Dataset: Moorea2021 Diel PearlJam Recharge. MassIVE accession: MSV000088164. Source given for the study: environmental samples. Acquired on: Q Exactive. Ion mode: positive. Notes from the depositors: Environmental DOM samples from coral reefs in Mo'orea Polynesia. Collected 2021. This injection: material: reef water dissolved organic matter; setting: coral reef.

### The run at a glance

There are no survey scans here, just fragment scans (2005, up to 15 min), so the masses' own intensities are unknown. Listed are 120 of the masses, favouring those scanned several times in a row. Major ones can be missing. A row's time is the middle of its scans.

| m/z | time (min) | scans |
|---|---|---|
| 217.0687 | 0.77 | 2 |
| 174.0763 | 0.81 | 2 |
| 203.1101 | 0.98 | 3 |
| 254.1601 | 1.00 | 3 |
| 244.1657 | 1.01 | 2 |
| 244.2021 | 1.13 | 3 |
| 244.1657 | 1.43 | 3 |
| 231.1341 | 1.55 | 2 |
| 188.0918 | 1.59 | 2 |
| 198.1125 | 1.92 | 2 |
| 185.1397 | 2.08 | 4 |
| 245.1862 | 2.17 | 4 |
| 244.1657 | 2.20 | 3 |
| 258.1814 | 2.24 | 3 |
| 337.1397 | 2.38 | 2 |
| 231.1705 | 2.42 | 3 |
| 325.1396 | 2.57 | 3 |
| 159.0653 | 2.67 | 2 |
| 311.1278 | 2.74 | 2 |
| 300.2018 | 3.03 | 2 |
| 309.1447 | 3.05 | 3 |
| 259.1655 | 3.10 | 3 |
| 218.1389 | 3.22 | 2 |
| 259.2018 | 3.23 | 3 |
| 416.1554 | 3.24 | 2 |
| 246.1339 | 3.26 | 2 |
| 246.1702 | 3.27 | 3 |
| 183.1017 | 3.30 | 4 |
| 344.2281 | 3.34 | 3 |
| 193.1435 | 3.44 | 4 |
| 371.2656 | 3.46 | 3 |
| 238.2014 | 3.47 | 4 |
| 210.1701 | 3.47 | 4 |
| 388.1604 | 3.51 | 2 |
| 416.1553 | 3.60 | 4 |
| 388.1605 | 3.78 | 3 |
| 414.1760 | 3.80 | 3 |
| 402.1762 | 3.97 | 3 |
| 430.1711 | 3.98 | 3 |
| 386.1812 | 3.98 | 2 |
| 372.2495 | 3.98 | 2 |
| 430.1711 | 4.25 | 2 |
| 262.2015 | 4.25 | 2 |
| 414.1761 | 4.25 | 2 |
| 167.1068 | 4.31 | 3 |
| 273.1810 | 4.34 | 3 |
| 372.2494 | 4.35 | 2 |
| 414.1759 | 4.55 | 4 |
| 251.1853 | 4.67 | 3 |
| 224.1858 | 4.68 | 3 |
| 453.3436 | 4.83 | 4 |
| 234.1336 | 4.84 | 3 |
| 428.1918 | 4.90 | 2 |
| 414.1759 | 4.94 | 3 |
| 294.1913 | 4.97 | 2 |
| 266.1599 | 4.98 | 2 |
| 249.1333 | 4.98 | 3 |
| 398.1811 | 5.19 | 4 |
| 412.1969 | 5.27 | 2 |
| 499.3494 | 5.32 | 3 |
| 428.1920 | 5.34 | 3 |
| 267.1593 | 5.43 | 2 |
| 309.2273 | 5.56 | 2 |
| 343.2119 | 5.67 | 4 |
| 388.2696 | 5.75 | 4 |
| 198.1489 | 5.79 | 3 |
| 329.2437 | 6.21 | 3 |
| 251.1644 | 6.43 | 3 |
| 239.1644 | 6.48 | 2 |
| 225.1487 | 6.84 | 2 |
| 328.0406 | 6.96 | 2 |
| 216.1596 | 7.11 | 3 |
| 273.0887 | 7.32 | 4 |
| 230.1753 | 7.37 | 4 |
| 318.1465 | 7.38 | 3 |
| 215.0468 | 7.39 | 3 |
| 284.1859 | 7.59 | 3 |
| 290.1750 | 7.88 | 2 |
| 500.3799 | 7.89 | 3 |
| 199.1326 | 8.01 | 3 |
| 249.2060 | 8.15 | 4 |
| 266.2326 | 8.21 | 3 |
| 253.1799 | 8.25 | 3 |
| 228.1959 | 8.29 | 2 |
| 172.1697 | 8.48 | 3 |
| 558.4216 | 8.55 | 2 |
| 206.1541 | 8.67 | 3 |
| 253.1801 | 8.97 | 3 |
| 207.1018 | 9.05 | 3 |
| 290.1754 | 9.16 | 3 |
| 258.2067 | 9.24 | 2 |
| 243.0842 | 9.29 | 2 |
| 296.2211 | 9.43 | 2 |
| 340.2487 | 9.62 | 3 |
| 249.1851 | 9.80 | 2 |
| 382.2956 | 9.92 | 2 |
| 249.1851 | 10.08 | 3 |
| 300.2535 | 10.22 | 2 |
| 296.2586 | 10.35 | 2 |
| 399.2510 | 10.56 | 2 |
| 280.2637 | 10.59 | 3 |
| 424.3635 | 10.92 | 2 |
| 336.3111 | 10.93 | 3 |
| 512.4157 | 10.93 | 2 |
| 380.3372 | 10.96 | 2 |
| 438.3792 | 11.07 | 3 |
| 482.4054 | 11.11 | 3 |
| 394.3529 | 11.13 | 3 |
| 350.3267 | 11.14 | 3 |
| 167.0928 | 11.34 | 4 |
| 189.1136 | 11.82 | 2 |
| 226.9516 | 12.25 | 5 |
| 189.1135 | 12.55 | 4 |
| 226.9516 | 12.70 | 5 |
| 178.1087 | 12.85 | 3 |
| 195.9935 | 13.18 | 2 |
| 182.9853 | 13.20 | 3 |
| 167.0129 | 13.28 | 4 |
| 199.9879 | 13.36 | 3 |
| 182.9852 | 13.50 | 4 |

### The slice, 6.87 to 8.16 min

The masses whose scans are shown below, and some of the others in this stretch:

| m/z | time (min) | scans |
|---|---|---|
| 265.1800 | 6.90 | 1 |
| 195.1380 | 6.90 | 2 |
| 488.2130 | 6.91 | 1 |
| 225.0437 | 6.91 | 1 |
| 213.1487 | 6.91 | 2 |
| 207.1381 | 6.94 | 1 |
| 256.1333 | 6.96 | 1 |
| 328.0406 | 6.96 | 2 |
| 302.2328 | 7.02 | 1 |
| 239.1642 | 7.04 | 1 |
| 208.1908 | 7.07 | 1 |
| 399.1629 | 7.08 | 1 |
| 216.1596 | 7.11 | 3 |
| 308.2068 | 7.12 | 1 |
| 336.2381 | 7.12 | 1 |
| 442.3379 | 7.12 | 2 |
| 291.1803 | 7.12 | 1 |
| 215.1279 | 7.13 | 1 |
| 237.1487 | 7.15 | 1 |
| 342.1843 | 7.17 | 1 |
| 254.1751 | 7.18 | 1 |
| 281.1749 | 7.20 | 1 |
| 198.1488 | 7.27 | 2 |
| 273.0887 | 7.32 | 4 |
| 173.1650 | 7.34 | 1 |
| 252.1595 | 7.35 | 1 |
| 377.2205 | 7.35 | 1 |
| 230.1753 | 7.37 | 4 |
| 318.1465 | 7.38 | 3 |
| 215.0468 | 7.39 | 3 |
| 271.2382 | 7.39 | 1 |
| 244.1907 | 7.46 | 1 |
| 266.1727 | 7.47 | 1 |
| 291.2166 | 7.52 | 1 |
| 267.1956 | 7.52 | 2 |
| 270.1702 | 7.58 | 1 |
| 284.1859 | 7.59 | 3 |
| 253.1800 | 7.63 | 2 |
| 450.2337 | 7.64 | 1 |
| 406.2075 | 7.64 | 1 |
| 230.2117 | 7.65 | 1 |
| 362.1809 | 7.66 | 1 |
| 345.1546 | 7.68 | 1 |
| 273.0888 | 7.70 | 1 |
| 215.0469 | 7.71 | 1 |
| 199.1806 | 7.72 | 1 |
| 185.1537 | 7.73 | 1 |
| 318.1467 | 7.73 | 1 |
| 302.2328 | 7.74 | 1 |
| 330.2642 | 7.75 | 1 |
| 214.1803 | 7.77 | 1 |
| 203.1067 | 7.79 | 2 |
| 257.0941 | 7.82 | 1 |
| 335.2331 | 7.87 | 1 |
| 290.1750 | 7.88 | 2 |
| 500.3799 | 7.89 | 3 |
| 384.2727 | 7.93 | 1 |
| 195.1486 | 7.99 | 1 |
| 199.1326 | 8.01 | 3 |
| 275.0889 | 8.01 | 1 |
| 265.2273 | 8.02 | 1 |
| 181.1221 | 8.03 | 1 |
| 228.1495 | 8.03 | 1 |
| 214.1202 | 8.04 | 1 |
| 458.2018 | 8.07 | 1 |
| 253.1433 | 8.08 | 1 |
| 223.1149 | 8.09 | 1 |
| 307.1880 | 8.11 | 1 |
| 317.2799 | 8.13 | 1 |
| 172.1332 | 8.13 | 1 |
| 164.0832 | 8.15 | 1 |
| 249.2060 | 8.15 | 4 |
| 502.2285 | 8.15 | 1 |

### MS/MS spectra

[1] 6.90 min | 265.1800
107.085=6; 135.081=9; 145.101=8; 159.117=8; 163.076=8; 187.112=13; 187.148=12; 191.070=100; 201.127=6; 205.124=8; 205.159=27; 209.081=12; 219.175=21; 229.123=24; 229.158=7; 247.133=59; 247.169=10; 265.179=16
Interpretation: The ion is C16H25O3+. Some main peaks are unassigned, so the spectrum may be mixed.

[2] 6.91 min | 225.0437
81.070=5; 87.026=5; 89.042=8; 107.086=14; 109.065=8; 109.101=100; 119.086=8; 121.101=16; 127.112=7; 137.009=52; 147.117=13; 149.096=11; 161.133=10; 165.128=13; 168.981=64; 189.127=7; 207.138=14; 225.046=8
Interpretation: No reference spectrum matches. Formula: undetermined. Neutral losses: C4H8 to 168.981. By mass alone: 109.065 C7H9O+, 81.070 C6H9+.

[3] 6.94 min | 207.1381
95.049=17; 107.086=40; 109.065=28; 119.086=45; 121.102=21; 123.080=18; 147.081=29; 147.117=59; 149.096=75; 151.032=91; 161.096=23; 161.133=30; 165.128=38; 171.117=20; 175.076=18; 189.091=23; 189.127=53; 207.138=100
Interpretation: The ion is C13H19O2+.
Assigned peaks:
- m/z 95.049 C6H7O+ (C7H12O lost)
- m/z 107.086 C8H11+ (C5H8O2 lost)
- m/z 109.065 C7H9O+ (C6H10O lost)
- m/z 119.086 C9H11+ (C4H8O2 lost)
- m/z 121.102 C9H13+ (C4H6O2 lost)
- m/z 123.080 C8H11O+ (C5H8O lost)
- m/z 147.081 C10H11O+ (C3H8O lost)
- m/z 147.117 C11H15+ (C2H4O2 lost)
- m/z 149.096 C10H13O+ (C3H6O lost)
- m/z 161.096 C11H13O+ (C2H6O lost)
- m/z 161.133 C12H17+ (CH2O2 lost)
- m/z 165.128 C11H17O+ (C2H2O lost)
- m/z 171.117 C13H15+ (2 H2O lost)
- m/z 189.127 C13H17O+ (H2O lost)
- m/z 207.138 C13H19O2+ precursor

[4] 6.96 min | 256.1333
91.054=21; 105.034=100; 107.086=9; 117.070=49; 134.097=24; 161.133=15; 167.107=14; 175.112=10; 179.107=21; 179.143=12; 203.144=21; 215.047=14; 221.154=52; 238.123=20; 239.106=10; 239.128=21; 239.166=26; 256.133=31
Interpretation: Tentatively N-Benzoyl-L-phenylalaninol, O=C(NC(CO)Cc1ccccc1)c1ccccc1 or a related isomer (C16H17NO2, [M+H]+). Class: Benzene and substituted derivatives.
Candidates for C16H17NO2 [M+H]+, with the chance of each:
- N-Benzoyl-L-phenylalaninol, O=C(NC(CO)Cc1ccccc1)c1ccccc1 0.22
- something else 0.78
Assigned peaks:
- m/z 91.054 C7H7+ (C9H11NO2 lost)
- m/z 105.034 C7H5O+ (C9H13NO lost)
- m/z 107.086 C8H11+ (C8H7NO2 lost)
- m/z 117.070 C9H9+ (C7H9NO2 lost)
- m/z 134.097 C9H12N+ (C7H6O2 lost)
- m/z 167.107 C10H15O2+ (C6H3N lost)
- m/z 175.112 C12H15O+ (C4H3NO lost)
- m/z 179.107 C11H15O2+ (C5H3N lost)
- m/z 238.123 C16H16NO+ (H2O lost)
- m/z 239.106 C16H15O2+ (NH3 lost)
- m/z 256.133 C16H18NO2+ precursor

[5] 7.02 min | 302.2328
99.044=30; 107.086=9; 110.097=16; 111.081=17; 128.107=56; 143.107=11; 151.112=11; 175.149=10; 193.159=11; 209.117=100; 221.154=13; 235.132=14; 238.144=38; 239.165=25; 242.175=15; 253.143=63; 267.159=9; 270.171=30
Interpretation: Tentative composition C16H32NO4+. A better scan would help confirm this. Some main peaks are unassigned, so the spectrum may be mixed.

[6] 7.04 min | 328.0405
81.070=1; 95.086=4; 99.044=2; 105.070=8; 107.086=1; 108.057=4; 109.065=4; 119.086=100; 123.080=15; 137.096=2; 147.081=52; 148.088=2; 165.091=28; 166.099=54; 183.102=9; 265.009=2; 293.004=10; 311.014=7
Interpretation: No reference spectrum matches. Formula candidates: C14H15ClNO4S+ 0.45. Neutral losses: H2O + NH3 to 293.004. By mass alone: 123.080 C8H11O+, 119.086 C9H11+, 105.070 C8H9+.

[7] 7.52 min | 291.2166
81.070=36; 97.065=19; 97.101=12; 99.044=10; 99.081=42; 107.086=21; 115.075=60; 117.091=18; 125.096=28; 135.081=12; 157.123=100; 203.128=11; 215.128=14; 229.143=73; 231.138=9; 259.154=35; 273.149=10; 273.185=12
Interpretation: Likely formula C15H30O5 ([M+H]+, ion C15H31O5+). A better scan would help confirm this.
Candidates for C15H30O5 [M+H]+, with the chance of each:
- C=CCOCC(C)OCC(C)OCC(C)OCC(C)O 0.26
- C=CCOCC(CC)(CO)COCC(CC)(CO)CO 0.19
- something else 0.55
Assigned peaks:
- m/z 81.070 C6H9+
- m/z 97.065 C6H9O+
- m/z 97.101 C7H13+ (C8H18O5 lost)
- m/z 99.044 C5H7O2+
- m/z 99.081 C6H11O+ (C9H20O4 lost)
- m/z 107.086 C8H11+
- m/z 115.075 C6H11O2+ (C9H20O3 lost)
- m/z 117.091 C6H13O2+ (C9H18O3 lost)
- m/z 125.096 C8H13O+
- m/z 135.081 C9H11O+
- m/z 157.123 C9H17O2+ (C6H14O3 lost)
- m/z 203.128 C10H19O4+ (C5H12O lost)
- m/z 229.143 C12H21O4+

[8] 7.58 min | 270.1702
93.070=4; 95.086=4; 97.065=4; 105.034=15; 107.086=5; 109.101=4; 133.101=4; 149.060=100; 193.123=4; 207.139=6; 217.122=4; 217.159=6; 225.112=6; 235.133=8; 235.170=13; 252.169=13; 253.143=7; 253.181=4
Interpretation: The ion is C14H24NO4+. Some main peaks are unassigned, so the spectrum may be mixed.

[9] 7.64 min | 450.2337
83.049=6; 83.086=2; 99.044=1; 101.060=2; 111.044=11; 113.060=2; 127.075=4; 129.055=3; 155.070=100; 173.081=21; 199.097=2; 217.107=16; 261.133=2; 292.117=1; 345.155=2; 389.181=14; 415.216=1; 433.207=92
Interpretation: Likely 1,4,7,14,17,20-hexaoxacyclohexacosane-8,13,21,26-tetrone, O=C1CCCCC(=O)OCCOCCOC(=O)CCCCC(=O)OCCOCCO1 (C20H32O10, [M+NH4]+).
Candidates for C20H32O10 [M+NH4]+, with the chance of each:
- 1,4,7,14,17,20-hexaoxacyclohexacosane-8,13,21,26-tetrone, O=C1CCCCC(=O)OCCOCCOC(=O)CCCCC(=O)OCCOCCO1 0.73
- something else 0.27
Assigned peaks:
- m/z 83.049 C5H7O+
- m/z 111.044 C6H7O2+
- m/z 155.070 C8H11O3+
- m/z 173.081 C8H13O4+
- m/z 217.107 C10H17O5+
- m/z 389.181 C18H29O9+ (C2H7NO lost)
- m/z 433.207 C20H33O10+ (NH3 lost)

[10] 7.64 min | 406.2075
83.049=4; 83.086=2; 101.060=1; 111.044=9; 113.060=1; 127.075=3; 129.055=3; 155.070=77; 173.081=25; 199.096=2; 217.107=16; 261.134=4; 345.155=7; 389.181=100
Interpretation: Tentatively 1,4,7,14,17-pentaoxacyclotricosane-8,13,18,23-tetrone, O=C1CCCCC(=O)OCCOC(=O)CCCCC(=O)OCCOCCO1 (C18H28O9, [M+NH4]+).
Candidates for C18H28O9 [M+NH4]+, with the chance of each:
- 1,4,7,14,17-pentaoxacyclotricosane-8,13,18,23-tetrone, O=C1CCCCC(=O)OCCOC(=O)CCCCC(=O)OCCOCCO1 0.64
- something else 0.36
Assigned peaks:
- m/z 83.049 C5H7O+
- m/z 111.044 C6H7O2+
- m/z 155.070 C8H11O3+
- m/z 173.081 C8H13O4+
- m/z 217.107 C10H17O5+ (C8H15NO4 lost)
- m/z 261.134 C12H21O6+ (C6H11NO3 lost)
- m/z 345.155 C16H25O8+ (C2H7NO lost)
- m/z 389.181 C18H29O9+ (NH3 lost)

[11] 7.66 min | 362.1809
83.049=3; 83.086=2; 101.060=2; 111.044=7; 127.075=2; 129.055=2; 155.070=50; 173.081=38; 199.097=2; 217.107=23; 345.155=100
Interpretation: Tentatively 1,4,11,14-tetraoxacycloicosane-5,10,15,20-tetrone, O=C1CCCCC(=O)OCCOC(=O)CCCCC(=O)OCCO1 (C16H24O8, [M+NH4]+).
Candidates for C16H24O8 [M+NH4]+, with the chance of each:
- 1,4,11,14-tetraoxacycloicosane-5,10,15,20-tetrone, O=C1CCCCC(=O)OCCOC(=O)CCCCC(=O)OCCO1 0.54
- 1,6,11,16-tetraoxacycloicosane-2,5,12,15-tetrone, O=C1CCC(=O)OCCCCOC(=O)CCC(=O)OCCCCO1 0.03
- something else 0.43
Assigned peaks:
- m/z 111.044 C6H7O2+
- m/z 155.070 C8H11O3+
- m/z 173.081 C8H13O4+ (C8H15NO4 lost)
- m/z 217.107 C10H17O5+ (C6H11NO3 lost)
- m/z 345.155 C16H25O8+ (NH3 lost)

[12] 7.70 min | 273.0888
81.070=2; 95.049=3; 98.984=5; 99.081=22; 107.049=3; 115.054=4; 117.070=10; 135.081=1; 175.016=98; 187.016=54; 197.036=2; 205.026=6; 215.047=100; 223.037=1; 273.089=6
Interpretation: Tentative composition C12H18O5P+.
Assigned peaks:
- m/z 98.984 H4O4P+ (C12H14O lost)
- m/z 99.081 C6H11O+ (C6H7O4P lost)
- m/z 115.054 C9H7+
- m/z 117.070 C9H9+ (C3H9O5P lost)
- m/z 175.016 C6H8O4P+ (C6H10O lost)
- m/z 187.016 C7H8O4P+ (C5H10O lost)
- m/z 205.026 C7H10O5P+ (C5H8 lost)
- m/z 215.047 C9H12O4P+ (C3H6O lost)
- m/z 273.089 C12H18O5P+ precursor

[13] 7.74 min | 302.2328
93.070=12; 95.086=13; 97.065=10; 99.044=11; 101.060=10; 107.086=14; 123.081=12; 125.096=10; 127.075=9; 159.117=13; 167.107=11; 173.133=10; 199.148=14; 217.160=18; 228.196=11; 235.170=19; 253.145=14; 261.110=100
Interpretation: Likely formula C16H28O4 ([M+NH4]+, ion C16H32NO4+).

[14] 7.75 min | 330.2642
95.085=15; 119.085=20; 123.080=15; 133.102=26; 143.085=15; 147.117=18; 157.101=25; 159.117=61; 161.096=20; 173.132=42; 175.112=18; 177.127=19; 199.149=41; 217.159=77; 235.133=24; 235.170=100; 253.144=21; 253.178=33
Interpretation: Likely formula C18H32O4 ([M+NH4]+, ion C18H36NO4+).
Assigned peaks:
- m/z 95.085 C7H11+
- m/z 119.085 C9H11+
- m/z 123.080 C8H11O+
- m/z 133.102 C10H13+
- m/z 143.085 C11H11+
- m/z 147.117 C11H15+
- m/z 157.101 C12H13+
- m/z 159.117 C12H15+
- m/z 161.096 C11H13O+
- m/z 173.132 C13H17+
- m/z 175.112 C12H15O+
- m/z 177.127 C12H17O+
- m/z 199.149 C15H19+
- m/z 217.159 C15H21O+
- m/z 235.170 C15H23O2+

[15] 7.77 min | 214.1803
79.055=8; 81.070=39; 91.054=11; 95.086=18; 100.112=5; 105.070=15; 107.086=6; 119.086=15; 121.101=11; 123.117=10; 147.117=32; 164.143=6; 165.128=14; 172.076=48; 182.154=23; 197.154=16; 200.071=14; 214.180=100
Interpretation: Likely formula C12H23NO2 ([M+H]+, ion C12H24NO2+).
Assigned peaks:
- m/z 79.055 C6H7+
- m/z 81.070 C6H9+ (C6H15NO2 lost)
- m/z 91.054 C7H7+
- m/z 95.086 C7H11+ (C5H13NO2 lost)
- m/z 100.112 C6H14N+ (C6H10O2 lost)
- m/z 105.070 C8H9+
- m/z 107.086 C8H11+
- m/z 119.086 C9H11+
- m/z 121.101 C9H13+
- m/z 123.117 C9H15+ (C3H9NO2 lost)
- m/z 147.117 C11H15+
- m/z 164.143 C11H18N+
- m/z 165.128 C11H17O+
- m/z 182.154 C11H20NO+ (CH4O lost)
- m/z 197.154 C12H21O2+ (NH3 lost)
- m/z 214.180 C12H24NO2+ precursor

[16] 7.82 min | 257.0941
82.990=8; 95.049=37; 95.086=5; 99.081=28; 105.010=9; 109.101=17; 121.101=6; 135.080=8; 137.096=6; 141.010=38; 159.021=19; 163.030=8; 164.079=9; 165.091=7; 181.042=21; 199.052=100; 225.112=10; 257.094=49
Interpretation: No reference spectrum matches. Formula candidates: C12H18O4P+ 0.69; C14H18KO2+ 0.08. Assuming C12H18O4P+: assigned ions: 199.052 C9H12O3P+, 159.021 C6H8O3P+, 137.096 C9H13O+, 135.080 C9H11O+, 121.101 C9H13+, 109.101 C8H13+, 99.081 C6H11O+, 95.086 C7H11+, 95.049 C6H7O+, 82.990 H4O3P+.

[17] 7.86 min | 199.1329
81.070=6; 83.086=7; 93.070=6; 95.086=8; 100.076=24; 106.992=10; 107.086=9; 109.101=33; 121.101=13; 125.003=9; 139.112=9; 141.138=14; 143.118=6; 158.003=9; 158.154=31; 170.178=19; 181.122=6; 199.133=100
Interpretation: The ion is C11H19O3+. A better scan would help confirm this.

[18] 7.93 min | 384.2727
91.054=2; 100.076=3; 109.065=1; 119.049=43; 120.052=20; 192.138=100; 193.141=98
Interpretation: Tentative composition C24H35N2O2+. What was isolated is the M+1 isotope of that ion.

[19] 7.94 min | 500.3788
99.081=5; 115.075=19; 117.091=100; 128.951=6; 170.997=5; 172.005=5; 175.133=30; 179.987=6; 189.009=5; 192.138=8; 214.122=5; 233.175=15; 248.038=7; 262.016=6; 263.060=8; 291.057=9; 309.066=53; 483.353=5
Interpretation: [M+NH4]+ of C24H50O9; probably PPG (8), CC(O)COC(C)COC(C)COC(C)COC(C)COC(C)COC(C)COC(C)CO or a near isomer. Class: Organooxygen compounds.
Candidates for C24H50O9 [M+NH4]+, with the chance of each:
- PPG (8), CC(O)COC(C)COC(C)COC(C)COC(C)COC(C)COC(C)COC(C)CO 0.39
- something else 0.61
Assigned peaks:
- m/z 99.081 C6H11O+
- m/z 115.075 C6H11O2+
- m/z 117.091 C6H13O2+
- m/z 175.133 C9H19O3+
- m/z 192.138 C12H18NO+
- m/z 214.122 C14H16NO+
- m/z 233.175 C12H25O4+
- m/z 483.353 C24H51O9+ (NH3 lost)

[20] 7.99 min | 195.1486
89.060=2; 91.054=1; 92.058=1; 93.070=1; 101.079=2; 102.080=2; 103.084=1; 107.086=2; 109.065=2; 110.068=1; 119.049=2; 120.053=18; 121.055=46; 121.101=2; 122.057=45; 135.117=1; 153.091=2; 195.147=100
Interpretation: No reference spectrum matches. Formula: undetermined. By mass alone: 121.101 C9H13+.

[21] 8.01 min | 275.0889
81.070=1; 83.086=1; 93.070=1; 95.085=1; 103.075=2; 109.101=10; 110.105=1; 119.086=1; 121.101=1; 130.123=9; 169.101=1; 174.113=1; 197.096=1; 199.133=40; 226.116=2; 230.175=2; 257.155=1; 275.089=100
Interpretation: The ion is C13H16NaO5+. This ion alone may not settle the call.

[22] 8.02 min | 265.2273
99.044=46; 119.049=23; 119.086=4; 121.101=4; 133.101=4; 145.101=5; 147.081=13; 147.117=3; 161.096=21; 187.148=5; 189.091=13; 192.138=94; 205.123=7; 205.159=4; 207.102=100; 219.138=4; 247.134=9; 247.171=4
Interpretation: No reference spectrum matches. Formula: undetermined.

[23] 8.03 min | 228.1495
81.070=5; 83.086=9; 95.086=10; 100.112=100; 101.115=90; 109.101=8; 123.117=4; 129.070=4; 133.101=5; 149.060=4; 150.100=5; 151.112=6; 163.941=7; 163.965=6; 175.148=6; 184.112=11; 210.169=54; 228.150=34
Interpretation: Tentative composition C14H18N3+. A better scan would help confirm this.

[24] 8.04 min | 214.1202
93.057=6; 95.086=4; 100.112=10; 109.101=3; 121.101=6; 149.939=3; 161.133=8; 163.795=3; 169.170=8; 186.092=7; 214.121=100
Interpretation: Tentative composition C12H17NNaO+. A better scan would help confirm this.
Assigned peaks:
- m/z 93.057 C6H7N+•
- m/z 95.086 C7H11+ (C5H6NNaO lost)
- m/z 100.112 C6H14N+ (C6H3NaO lost)
- m/z 109.101 C8H13+ (C4H4NNaO lost)
- m/z 121.101 C9H13+ (C3H4NNaO lost)
- m/z 161.133 C12H17+ (NNaO lost)
- m/z 214.121 C12H17NNaO+ precursor

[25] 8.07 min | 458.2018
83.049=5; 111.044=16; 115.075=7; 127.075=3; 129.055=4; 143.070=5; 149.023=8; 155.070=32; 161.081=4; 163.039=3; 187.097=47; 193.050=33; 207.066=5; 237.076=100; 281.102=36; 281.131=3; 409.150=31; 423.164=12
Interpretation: Likely formula C21H28O10 ([M+NH4]+, ion C21H32NO10+).
Assigned peaks:
- m/z 83.049 C5H7O+
- m/z 111.044 C6H7O2+
- m/z 115.075 C6H11O2+
- m/z 129.055 C6H9O3+
- m/z 143.070 C7H11O3+
- m/z 149.023 C8H5O3+
- m/z 155.070 C8H11O3+
- m/z 161.081 C7H13O4+
- m/z 187.097 C9H15O4+
- m/z 193.050 C10H9O4+
- m/z 207.066 C11H11O4+
- m/z 237.076 C12H13O5+
- m/z 281.102 C14H17O6+ (C7H15NO4 lost)
- m/z 409.150 C20H25O9+
- m/z 423.164 C21H27O9+ (H2O + NH3 lost)

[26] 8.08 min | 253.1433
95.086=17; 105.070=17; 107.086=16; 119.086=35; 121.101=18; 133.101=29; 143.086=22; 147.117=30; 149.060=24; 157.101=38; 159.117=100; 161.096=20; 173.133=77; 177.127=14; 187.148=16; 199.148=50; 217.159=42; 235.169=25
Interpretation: Likely formula C14H20O4 ([M+H]+, ion C14H21O4+).
Assigned peaks:
- m/z 95.086 C7H11+ (C7H10O4 lost)
- m/z 105.070 C8H9+ (C6H12O4 lost)
- m/z 107.086 C8H11+ (C6H10O4 lost)
- m/z 119.086 C9H11+ (C5H10O4 lost)
- m/z 121.101 C9H13+ (C5H8O4 lost)
- m/z 133.101 C10H13+ (C4H8O4 lost)
- m/z 143.086 C11H11+
- m/z 147.117 C11H15+ (C3H6O4 lost)
- m/z 149.060 C9H9O2+ (C5H12O2 lost)
- m/z 157.101 C12H13+
- m/z 159.117 C12H15+ (C2H6O4 lost)
- m/z 161.096 C11H13O+ (C3H8O3 lost)
- m/z 173.133 C13H17+ (CH4O4 lost)
- m/z 177.127 C12H17O+ (C2H4O3 lost)

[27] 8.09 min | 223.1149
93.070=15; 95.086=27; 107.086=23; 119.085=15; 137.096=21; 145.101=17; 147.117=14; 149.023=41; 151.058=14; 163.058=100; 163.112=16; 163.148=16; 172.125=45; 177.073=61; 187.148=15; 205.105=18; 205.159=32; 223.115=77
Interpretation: The ion is C13H19OS+. A better scan would help confirm this.
Assigned peaks:
- m/z 93.070 C7H9+ (C6H10OS lost)
- m/z 95.086 C7H11+ (C6H8OS lost)
- m/z 107.086 C8H11+ (C5H8OS lost)
- m/z 119.085 C9H11+ (C4H8OS lost)
- m/z 137.096 C9H13O+ (C4H6S lost)
- m/z 145.101 C11H13+ (C2H6OS lost)
- m/z 147.117 C11H15+ (C2H4OS lost)
- m/z 151.058 C9H11S+ (C4H8O lost)
- m/z 163.058 C10H11S+ (C3H8O lost)
- m/z 163.112 C11H15O+ (C2H4S lost)
- m/z 163.148 C12H19+ (COS lost)
- m/z 172.125 C13H16+•
- m/z 177.073 C11H13S+ (C2H6O lost)
- m/z 205.105 C13H17S+ (H2O lost)
- m/z 223.115 C13H19OS+ precursor

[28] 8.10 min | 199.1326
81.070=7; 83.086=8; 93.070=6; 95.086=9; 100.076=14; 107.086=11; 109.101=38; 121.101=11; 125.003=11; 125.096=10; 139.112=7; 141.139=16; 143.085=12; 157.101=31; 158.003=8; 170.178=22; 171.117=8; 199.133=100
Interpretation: The ion is C11H19O3+.

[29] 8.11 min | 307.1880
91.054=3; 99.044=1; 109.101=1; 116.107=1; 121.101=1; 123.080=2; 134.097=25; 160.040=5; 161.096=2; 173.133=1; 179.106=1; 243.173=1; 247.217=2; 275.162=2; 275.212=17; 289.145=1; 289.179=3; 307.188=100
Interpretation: Tentative composition C16H28NaO4+. A better scan would help confirm this.

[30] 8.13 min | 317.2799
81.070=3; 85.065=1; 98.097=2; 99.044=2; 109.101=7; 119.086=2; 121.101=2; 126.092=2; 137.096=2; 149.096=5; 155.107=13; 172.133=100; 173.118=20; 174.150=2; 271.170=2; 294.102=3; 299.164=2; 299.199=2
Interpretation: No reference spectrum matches. Formula candidates: C17H37N2O3+ 0.57. The first would be C17H36N2O3 as [M+H]+. Assuming C17H37N2O3+: assigned product ions: 173.118 C9H17O3+, 172.133 C9H18NO2+, 155.107 C9H15O2+, 149.096 C10H13O+, 109.101 C8H13+.

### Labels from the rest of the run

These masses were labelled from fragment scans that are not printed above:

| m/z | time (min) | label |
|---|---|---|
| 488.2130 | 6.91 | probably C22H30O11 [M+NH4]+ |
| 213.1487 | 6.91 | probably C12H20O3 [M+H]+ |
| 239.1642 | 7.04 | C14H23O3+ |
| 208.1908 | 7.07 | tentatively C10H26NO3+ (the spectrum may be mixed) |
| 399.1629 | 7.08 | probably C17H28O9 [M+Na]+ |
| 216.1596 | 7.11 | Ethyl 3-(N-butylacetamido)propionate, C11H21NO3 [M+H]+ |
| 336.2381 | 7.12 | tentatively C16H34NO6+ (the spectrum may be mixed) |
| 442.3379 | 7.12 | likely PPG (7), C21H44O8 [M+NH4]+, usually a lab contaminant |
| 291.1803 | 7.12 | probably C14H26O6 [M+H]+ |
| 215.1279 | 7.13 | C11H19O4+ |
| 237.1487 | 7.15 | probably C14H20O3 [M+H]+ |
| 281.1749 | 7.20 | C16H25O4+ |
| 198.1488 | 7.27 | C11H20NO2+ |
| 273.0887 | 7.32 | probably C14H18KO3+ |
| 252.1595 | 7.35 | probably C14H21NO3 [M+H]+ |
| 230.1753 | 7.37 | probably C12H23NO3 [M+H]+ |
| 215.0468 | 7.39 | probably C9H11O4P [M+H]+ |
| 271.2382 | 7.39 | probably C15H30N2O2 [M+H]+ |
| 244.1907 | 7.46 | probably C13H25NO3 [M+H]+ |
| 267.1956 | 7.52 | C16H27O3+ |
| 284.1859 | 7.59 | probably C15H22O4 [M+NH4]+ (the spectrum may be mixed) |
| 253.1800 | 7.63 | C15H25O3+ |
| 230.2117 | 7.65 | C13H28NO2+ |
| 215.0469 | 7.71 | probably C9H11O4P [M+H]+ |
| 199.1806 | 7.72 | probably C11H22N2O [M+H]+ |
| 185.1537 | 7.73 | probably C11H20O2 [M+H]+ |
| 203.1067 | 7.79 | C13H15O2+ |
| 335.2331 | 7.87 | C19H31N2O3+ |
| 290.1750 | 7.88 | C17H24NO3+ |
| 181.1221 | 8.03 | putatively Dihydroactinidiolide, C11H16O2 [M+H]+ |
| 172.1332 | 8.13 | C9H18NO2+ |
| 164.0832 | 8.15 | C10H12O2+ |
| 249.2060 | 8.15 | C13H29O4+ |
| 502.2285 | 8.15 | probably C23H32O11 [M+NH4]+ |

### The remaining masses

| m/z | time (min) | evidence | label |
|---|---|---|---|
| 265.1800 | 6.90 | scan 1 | probably C16H25O3+ (the spectrum may be mixed) |
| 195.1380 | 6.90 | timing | probably [M+H-H2O]+ of the molecule that gives 213.1487 (C12H20O3) |
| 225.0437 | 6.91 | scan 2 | unlabelled |
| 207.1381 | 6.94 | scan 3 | C13H19O2+ |
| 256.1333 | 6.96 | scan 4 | tentatively N-Benzoyl-L-phenylalaninol or an isomer, C16H17NO2 [M+H]+ |
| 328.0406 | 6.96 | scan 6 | unlabelled |
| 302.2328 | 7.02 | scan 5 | tentatively C16H32NO4+ (the spectrum may be mixed) |
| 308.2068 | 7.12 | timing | probably [M+NH4]+ of the molecule that gives 291.1803 (C14H26O6) |
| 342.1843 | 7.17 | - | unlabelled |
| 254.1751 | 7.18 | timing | probably [M+NH4]+ of the molecule that gives 237.1487 (C14H20O3) |
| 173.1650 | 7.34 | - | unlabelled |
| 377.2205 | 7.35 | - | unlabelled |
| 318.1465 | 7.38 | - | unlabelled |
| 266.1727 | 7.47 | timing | probably [M+Na]+ of the molecule that gives 244.1907 (C13H25NO3) |
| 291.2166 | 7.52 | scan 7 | probably C15H30O5 [M+H]+ |
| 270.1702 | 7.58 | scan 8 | probably C14H24NO4+ (the spectrum may be mixed) |
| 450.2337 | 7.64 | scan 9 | likely 1,4,7,14,17,20-hexaoxacyclohexacosane-8,13,21,26-tetrone, C20H32O10 [M+NH4]+, usually a lab contaminant |
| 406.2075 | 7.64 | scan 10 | tentatively 1,4,7,14,17-pentaoxacyclotricosane-8,13,18,23-tetrone, C18H28O9 [M+NH4]+, usually a lab contaminant |
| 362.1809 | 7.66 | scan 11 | tentatively 1,4,11,14-tetraoxacycloicosane-5,10,15,20-tetrone, C16H24O8 [M+NH4]+, usually a lab contaminant |
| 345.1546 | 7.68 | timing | probably [M+H]+ of the molecule that gives 362.1809 (C16H24O8), usually a lab contaminant |
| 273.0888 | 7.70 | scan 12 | tentatively C12H18O5P+ |
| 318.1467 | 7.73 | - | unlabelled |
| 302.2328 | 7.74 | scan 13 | probably C16H28O4 [M+NH4]+ |
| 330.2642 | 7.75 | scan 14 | probably C18H32O4 [M+NH4]+ |
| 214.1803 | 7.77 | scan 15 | probably C12H23NO2 [M+H]+ |
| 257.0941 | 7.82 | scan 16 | unlabelled |
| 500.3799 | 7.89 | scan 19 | likely PPG (8) or an isomer, C24H50O9 [M+NH4]+, usually a lab contaminant |
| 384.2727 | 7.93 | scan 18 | perhaps an isotope peak of C24H35N2O2+ |
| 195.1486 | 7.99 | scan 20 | unlabelled |
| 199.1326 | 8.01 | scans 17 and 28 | probably C11H19O3+ |
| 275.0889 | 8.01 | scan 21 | probably C13H16NaO5+ |
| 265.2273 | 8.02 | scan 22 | unlabelled |
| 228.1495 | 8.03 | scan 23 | tentatively C14H18N3+ |
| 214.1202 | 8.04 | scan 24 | tentatively C12H17NNaO+ |
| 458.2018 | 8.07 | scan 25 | probably C21H28O10 [M+NH4]+ |
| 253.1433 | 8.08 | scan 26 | probably C14H20O4 [M+H]+ |
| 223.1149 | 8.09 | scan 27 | probably C13H19OS+ |
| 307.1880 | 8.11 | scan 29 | tentatively C16H28NaO4+ |
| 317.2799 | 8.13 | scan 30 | unlabelled |

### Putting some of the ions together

- At 6.91 min, 2 masses probably come from one molecule, C12H20O3: 213.1487 [M+H]+ and 195.1380 [M+H-H2O]+.
- At 7.12 min, 2 masses probably come from one molecule, C14H26O6: 291.1803 [M+H]+ and 308.2068 [M+NH4]+.
- At 7.15 min, 2 masses probably come from one molecule, C14H20O3: 237.1487 [M+H]+ and 254.1751 [M+NH4]+.
- At 7.46 min, 2 masses probably come from one molecule, C13H25NO3: 244.1907 [M+H]+ and 266.1727 [M+Na]+.
- At 7.66 min, 2 masses probably come from one molecule, tentatively 1,4,11,14-tetraoxacycloicosane-5,10,15,20-tetrone (C16H24O8), usually a lab contaminant: 362.1809 [M+NH4]+ and 345.1546 [M+H]+.